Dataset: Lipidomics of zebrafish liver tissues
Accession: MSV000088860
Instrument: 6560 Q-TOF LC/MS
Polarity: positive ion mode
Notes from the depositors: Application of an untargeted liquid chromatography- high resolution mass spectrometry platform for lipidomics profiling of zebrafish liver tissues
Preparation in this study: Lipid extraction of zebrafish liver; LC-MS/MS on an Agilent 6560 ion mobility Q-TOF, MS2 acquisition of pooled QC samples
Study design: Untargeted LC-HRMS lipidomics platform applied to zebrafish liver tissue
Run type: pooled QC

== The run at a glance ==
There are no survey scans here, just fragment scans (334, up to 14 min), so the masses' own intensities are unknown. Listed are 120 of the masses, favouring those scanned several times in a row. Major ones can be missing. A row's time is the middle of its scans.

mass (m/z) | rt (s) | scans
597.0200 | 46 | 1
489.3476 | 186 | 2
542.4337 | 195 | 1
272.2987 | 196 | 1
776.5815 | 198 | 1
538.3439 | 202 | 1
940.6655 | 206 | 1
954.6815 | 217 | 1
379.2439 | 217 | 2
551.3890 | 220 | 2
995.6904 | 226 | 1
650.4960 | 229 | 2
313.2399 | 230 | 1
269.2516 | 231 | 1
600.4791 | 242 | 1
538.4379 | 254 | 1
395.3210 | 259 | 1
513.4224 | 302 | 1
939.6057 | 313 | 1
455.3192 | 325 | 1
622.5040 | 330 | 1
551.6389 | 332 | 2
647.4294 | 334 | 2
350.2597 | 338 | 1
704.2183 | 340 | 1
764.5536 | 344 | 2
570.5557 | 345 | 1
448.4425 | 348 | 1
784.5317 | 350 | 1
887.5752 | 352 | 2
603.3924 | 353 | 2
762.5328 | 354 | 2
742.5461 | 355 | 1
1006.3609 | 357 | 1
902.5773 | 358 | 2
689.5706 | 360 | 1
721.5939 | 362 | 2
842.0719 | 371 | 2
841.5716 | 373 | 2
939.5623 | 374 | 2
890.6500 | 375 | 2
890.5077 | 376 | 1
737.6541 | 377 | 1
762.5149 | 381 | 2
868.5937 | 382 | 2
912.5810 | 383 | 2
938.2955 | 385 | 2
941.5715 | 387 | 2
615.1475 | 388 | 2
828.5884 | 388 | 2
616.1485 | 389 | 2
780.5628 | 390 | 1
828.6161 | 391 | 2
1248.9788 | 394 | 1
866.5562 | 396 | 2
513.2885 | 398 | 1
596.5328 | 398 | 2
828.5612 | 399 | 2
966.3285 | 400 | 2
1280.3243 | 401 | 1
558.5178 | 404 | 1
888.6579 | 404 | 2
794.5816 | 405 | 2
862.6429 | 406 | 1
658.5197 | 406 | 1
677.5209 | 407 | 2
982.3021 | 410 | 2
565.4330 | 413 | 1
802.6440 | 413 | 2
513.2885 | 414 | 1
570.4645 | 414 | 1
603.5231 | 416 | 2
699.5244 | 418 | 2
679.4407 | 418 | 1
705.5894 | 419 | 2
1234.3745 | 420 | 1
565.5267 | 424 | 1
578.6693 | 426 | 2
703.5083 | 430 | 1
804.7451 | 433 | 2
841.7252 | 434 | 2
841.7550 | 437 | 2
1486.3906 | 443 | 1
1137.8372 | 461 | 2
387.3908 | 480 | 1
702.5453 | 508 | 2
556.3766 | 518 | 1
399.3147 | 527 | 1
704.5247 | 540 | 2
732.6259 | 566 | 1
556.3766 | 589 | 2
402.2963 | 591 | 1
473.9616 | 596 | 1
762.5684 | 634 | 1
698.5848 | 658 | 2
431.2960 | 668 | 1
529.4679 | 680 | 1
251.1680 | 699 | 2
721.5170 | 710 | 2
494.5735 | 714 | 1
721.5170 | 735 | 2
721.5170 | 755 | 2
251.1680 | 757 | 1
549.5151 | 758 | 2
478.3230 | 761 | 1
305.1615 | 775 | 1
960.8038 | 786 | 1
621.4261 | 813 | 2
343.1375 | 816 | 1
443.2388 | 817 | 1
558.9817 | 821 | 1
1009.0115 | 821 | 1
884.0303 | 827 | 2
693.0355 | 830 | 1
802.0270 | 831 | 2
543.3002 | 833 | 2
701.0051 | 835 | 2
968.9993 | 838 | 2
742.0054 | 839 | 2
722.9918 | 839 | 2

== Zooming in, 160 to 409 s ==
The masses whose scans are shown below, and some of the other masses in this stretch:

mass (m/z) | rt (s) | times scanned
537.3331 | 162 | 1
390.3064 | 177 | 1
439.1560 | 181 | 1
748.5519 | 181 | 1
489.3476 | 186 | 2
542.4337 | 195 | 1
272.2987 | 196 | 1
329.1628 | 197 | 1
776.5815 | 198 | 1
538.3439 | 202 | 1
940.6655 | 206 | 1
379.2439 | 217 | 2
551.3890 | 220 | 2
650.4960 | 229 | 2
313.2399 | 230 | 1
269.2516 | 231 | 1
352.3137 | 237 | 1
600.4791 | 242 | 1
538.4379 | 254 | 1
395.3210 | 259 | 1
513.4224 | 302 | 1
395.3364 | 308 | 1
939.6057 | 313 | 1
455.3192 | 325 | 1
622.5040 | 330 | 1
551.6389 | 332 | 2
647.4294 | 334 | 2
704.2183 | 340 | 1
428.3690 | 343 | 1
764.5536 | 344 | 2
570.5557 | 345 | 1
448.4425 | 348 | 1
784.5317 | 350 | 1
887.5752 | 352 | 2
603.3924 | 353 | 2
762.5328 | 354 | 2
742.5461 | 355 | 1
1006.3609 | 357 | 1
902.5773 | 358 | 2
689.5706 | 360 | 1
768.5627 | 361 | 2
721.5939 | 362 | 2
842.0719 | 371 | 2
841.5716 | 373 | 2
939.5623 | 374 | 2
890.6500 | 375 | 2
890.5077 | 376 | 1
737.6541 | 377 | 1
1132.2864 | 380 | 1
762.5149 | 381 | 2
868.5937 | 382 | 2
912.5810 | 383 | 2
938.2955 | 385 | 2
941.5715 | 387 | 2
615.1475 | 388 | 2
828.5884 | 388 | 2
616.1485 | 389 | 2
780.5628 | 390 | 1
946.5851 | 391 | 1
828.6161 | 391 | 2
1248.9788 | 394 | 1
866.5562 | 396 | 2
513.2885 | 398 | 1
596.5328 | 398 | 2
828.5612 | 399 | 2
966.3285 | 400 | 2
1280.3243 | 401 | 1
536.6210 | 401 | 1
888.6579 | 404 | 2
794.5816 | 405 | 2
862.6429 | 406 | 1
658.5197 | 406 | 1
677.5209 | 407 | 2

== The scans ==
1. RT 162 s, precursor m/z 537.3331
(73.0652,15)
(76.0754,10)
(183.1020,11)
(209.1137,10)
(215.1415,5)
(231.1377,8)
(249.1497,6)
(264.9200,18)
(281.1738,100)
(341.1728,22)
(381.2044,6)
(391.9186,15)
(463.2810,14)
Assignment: Low-mass fragments fit 76.0754 C3H10NO+, 73.0652 C4H9O+.

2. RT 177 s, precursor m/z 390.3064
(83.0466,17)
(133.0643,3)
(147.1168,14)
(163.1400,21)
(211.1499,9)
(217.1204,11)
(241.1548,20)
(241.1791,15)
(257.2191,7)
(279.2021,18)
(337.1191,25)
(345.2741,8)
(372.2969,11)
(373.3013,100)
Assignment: Candidate ion formulas, none certain: C21H44NO3S+ 0.58. Top candidate: [M+H]+ of C21H43NO3S. Assuming C21H44NO3S+: assigned product ions: 241.1791 C14H25O3+, 211.1499 C13H23S+, 147.1168 C11H15+.

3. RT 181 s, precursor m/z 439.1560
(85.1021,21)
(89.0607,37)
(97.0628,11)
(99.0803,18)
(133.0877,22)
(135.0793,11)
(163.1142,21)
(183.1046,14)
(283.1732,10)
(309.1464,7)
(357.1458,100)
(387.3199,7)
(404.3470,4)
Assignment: Candidate ion formulas, none certain: C20H27N2O7S+ 0.15. Low-mass fragments fit 89.0607 C4H9O2+, 85.1021 C6H13+.

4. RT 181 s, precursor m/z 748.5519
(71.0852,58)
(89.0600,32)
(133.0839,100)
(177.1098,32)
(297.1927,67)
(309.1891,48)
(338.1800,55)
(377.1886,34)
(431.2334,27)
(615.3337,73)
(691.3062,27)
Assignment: Ion formula probably C36H78NO14+. This scan alone may not settle the call. (p = 0.63).
Annotated peaks:
  m/z 338.1800 C14H28NO8+
  m/z 309.1891 C14H29O7+
  m/z 297.1927 C16H27NO4+•
  m/z 89.0600 C4H9O2+
  m/z 71.0852 C5H11+

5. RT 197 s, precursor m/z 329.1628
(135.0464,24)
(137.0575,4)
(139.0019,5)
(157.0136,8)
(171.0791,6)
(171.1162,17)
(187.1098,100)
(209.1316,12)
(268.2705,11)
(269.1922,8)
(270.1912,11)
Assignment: Candidate ion formulas, none certain: C17H21N4O3+ 0.13. Low-mass fragments fit 171.1162 C13H15+.

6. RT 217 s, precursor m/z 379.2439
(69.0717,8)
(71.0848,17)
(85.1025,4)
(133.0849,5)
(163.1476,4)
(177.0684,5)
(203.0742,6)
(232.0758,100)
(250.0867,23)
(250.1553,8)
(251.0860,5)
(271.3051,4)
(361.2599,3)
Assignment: Tentatively Octocrylene, CCCCC(CC)COC(=O)C(C#N)=C(c1ccccc1)c1ccccc1 (C24H27NO2, [M+NH4]+). Much of the strong signal is not assigned to this ion.

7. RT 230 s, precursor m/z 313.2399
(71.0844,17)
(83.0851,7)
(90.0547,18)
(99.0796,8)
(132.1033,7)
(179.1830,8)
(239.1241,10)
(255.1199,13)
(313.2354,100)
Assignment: Likely formula C18H32O4 ([M+H]+, ion C18H33O4+).

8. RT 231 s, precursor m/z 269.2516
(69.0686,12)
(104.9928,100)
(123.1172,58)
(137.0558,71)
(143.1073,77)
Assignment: Unknown.

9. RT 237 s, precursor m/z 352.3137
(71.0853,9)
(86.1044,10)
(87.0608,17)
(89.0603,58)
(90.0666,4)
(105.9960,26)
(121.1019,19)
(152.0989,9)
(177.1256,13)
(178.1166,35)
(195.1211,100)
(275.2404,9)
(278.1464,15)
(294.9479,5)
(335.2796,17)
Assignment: Low-mass fragments fit 121.1019 C9H13+, 89.0603 C4H9O2+, 71.0853 C5H11+.

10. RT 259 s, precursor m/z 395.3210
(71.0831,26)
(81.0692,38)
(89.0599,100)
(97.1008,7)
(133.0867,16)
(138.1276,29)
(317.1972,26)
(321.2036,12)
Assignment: Low-mass fragments fit 138.1276 C9H16N+, 133.0867 C6H13O3+, 97.1008 C7H13+, 89.0599 C4H9O2+, 81.0692 C6H9+.

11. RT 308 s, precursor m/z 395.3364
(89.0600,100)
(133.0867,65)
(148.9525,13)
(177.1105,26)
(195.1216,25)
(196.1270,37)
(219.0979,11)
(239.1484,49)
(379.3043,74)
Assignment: Low-mass fragments fit 133.0867 C6H13O3+, 89.0600 C4H9O2+.

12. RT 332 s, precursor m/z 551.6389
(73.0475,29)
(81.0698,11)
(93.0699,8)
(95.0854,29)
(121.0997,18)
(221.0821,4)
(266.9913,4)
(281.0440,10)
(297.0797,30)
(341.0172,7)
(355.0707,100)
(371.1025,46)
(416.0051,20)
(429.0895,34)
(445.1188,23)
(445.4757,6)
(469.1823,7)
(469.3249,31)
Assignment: Low-mass fragments fit 95.0854 C7H11+, 93.0699 C7H9+, 81.0698 C6H9+.

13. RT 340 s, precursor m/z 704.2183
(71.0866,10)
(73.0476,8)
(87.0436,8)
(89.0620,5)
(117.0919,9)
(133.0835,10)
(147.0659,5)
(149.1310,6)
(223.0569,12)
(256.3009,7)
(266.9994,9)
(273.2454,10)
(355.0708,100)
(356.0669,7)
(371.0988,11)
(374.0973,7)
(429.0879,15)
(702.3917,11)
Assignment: Low-mass fragments fit 117.0919 C6H13O2+, 87.0436 C4H7O2+.

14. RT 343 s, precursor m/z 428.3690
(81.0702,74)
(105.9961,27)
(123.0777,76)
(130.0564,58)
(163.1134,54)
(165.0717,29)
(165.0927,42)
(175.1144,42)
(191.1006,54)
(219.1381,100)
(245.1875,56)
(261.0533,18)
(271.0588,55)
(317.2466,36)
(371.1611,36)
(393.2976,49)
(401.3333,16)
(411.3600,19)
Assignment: Low-mass fragments fit 81.0702 C6H9+.

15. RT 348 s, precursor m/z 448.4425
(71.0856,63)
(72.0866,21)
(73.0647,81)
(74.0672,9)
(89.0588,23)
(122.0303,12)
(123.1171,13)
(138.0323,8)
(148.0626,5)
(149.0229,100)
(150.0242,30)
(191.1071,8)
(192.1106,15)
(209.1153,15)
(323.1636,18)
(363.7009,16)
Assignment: Ion formula probably C26H58NO4+. This scan alone may not settle the call.

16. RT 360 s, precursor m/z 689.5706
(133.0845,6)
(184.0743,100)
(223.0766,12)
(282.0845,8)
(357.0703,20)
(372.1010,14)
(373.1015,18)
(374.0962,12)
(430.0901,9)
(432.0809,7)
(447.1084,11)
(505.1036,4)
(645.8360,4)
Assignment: Candidate ion formulas, none certain: C38H77N2O8+ 0.18.

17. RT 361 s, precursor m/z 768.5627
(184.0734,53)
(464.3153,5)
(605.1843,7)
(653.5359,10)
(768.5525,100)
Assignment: Likely formula C43H78NO8P ([M+H]+, ion C43H79NO8P+). (p = 0.82). Class: Glycerophospholipids.
Annotated peaks:
  m/z 768.5525 precursor
  m/z 464.3153 C23H47NO6P+
  m/z 184.0734 C5H15NO4P+

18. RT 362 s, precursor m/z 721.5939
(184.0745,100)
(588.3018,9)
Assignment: A weak lead: SM 34:0;O3, C39H81N2O7P, [M+H]+. This scan alone may not settle the call. (p = 0.69)

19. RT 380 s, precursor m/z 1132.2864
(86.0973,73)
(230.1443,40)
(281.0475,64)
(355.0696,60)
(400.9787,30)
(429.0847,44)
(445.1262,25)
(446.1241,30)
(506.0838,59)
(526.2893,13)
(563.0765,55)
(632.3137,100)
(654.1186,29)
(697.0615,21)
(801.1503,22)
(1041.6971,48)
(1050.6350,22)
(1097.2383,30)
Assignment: Mass differences fit H2O + NH3 to 1097.2383. Low-mass fragments fit 86.0973 C5H12N+.

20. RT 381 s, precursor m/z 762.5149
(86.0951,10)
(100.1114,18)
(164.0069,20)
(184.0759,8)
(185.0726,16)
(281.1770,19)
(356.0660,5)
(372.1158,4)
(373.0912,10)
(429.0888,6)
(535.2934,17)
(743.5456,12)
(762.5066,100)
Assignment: Ion formula probably C41H74NNaO8P+.
Annotated peaks:
  m/z 762.5066 precursor
  m/z 281.1770 C19H23NO+•
  m/z 184.0759 C12H10NO+
  m/z 164.0069 C6H5NaO4+•
  m/z 100.1114 C6H14N+

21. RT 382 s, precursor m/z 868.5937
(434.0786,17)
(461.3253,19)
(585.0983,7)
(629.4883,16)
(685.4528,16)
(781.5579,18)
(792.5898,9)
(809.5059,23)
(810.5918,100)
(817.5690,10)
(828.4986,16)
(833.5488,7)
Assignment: Ion formula probably C46H83N3O10P+. This ion alone may not settle the call.

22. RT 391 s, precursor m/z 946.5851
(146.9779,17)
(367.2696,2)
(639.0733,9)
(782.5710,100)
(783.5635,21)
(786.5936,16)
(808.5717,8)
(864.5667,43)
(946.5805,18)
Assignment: Ion formula probably C50H86NNaO12P+. (p = 0.63).
Ranked candidates for C50H86NO12P [M+Na]+:
  14% PC(DiMe(11,5)/PGE2), CCCCCc1oc(CCCCCCCCCCC(=O)OCC(COP(=O)([O-])OCC[N+](C)(C)C)OC(=O)CCCC=CCC2C(=O)CC(O)C2C=CC(O)CCCCC)c(C)c1C
  86% something else
Annotated peaks:
  m/z 946.5805 precursor
  m/z 864.5667 C46H84NNaO10P+ loss of C4H2O2

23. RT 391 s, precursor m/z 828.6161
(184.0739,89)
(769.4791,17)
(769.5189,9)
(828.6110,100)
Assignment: Likely formula C46H86NO9P ([M+H]+, ion C46H87NO9P+). (p = 0.82).
Annotated peaks:
  m/z 828.6110 precursor
  m/z 184.0739 C5H15NO4P+

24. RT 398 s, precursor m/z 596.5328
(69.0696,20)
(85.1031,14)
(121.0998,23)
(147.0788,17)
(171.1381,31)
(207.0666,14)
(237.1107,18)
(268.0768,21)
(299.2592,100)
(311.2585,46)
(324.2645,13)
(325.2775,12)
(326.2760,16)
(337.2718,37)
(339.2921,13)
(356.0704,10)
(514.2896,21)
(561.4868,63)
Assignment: Ion formula probably C36H70NO5+. (p = 0.58). Class: Glycerolipids.
Annotated peaks:
  m/z 561.4868 C36H65O4+ loss of H2O + NH3
  m/z 337.2718 C21H37O3+
  m/z 325.2775 C23H35N+•
  m/z 311.2585 C19H35O3+
  m/z 299.2592 C18H35O3+
  m/z 237.1107 C13H17O4+
  m/z 171.1381 C10H19O2+
  m/z 69.0696 C5H9+

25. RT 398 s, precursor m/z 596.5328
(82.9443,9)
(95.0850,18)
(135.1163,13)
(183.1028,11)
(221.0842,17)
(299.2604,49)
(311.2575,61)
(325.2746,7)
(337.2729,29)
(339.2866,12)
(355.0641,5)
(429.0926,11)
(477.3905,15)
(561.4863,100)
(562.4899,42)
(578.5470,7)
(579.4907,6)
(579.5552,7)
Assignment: Ion formula probably C36H70NO5+. (p = 0.53). Class: Glycerolipids.
Annotated peaks:
  m/z 561.4863 C36H65O4+ loss of H2O + NH3
  m/z 337.2729 C21H37O3+
  m/z 325.2746 C20H37O3+
  m/z 311.2575 C19H35O3+
  m/z 299.2604 C21H33N+•
  m/z 135.1163 C10H15+
  m/z 95.0850 C7H11+

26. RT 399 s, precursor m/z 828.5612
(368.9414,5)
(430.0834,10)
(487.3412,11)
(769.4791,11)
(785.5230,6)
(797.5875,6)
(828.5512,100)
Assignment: Ion formula probably C48H79NO8P+. This scan alone may not settle the call.

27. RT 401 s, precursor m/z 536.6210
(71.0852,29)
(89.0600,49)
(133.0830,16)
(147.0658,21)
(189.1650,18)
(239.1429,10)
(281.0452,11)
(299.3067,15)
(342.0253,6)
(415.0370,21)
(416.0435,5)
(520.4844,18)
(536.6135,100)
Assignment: Low-mass fragments fit 89.0600 C4H9O2+, 71.0852 C5H11+.

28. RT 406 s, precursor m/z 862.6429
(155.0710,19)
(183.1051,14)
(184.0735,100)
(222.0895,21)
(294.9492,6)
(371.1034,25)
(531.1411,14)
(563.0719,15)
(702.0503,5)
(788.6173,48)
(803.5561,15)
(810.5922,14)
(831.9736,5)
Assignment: A weak lead: PC 42:6, C50H88NO8P, [M+H]+. This scan alone may not settle the call. (p = 0.55).
Annotated peaks:
  m/z 810.5922 C50H83O6P+•
  m/z 803.5561 C47H80O8P+ loss of C3H9N
  m/z 371.1034 C20H20O5P+
  m/z 222.0895 C8H17NO4P+
  m/z 184.0735 C5H15NO4P+
  m/z 183.1051 C13H13N+•
  m/z 155.0710 C8H11O3+

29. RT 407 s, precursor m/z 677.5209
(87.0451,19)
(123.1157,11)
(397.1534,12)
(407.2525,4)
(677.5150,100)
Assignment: Ion formula probably C42H70NaO5+. This ion alone may not settle the call.

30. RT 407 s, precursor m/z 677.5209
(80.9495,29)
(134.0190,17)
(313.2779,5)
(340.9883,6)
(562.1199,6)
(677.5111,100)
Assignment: Ion formula probably C42H70NaO5+. This ion alone may not settle the call.

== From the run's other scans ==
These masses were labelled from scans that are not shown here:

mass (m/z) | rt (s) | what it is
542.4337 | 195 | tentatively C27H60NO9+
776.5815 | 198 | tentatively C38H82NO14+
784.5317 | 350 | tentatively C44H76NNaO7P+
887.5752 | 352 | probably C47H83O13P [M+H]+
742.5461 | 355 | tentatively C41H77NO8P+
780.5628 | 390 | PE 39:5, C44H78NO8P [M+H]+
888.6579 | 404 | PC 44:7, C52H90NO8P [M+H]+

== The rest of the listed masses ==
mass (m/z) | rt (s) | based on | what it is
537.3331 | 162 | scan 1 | no label
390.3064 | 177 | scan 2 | no label
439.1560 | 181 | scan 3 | no label
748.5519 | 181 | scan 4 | tentatively C36H78NO14+
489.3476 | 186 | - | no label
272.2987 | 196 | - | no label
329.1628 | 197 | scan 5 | no label
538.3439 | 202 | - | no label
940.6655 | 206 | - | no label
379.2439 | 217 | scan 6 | tentatively Octocrylene, C24H27NO2 [M+NH4]+ (the spectrum may be mixed), usually a lab contaminant
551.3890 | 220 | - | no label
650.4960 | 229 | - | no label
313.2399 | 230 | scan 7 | probably C18H32O4 [M+H]+
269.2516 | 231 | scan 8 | no label
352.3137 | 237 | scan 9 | no label
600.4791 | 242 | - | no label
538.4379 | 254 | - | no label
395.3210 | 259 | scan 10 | no label
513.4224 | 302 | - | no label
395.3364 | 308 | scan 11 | no label
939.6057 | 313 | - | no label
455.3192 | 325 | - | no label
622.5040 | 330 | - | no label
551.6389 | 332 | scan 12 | no label
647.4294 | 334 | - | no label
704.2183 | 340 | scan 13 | no label
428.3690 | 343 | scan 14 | no label
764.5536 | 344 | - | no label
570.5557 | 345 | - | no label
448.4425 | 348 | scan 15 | tentatively C26H58NO4+
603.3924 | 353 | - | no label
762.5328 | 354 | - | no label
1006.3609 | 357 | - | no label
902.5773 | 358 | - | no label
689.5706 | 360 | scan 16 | no label
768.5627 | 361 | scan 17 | probably C43H78NO8P [M+H]+
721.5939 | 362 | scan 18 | tentatively SM 34:0;O3, C39H81N2O7P [M+H]+
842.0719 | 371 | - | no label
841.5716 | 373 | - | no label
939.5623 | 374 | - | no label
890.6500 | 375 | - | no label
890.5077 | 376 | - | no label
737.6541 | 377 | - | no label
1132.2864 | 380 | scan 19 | no label
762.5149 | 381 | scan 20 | tentatively C41H74NNaO8P+
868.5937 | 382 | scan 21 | tentatively C46H83N3O10P+
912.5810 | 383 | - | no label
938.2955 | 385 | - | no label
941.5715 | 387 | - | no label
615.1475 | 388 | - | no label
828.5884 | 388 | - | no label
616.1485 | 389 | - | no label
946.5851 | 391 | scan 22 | tentatively C50H86NNaO12P+
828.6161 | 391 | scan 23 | probably C46H86NO9P [M+H]+
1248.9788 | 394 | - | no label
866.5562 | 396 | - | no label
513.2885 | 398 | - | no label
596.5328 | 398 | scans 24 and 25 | tentatively C36H70NO5+
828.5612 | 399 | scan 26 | tentatively C48H79NO8P+
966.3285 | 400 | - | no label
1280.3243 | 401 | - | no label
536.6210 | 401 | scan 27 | no label
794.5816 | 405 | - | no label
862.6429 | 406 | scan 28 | tentatively PC 42:6, C50H88NO8P [M+H]+
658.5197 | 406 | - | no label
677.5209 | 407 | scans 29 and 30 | tentatively C42H70NaO5+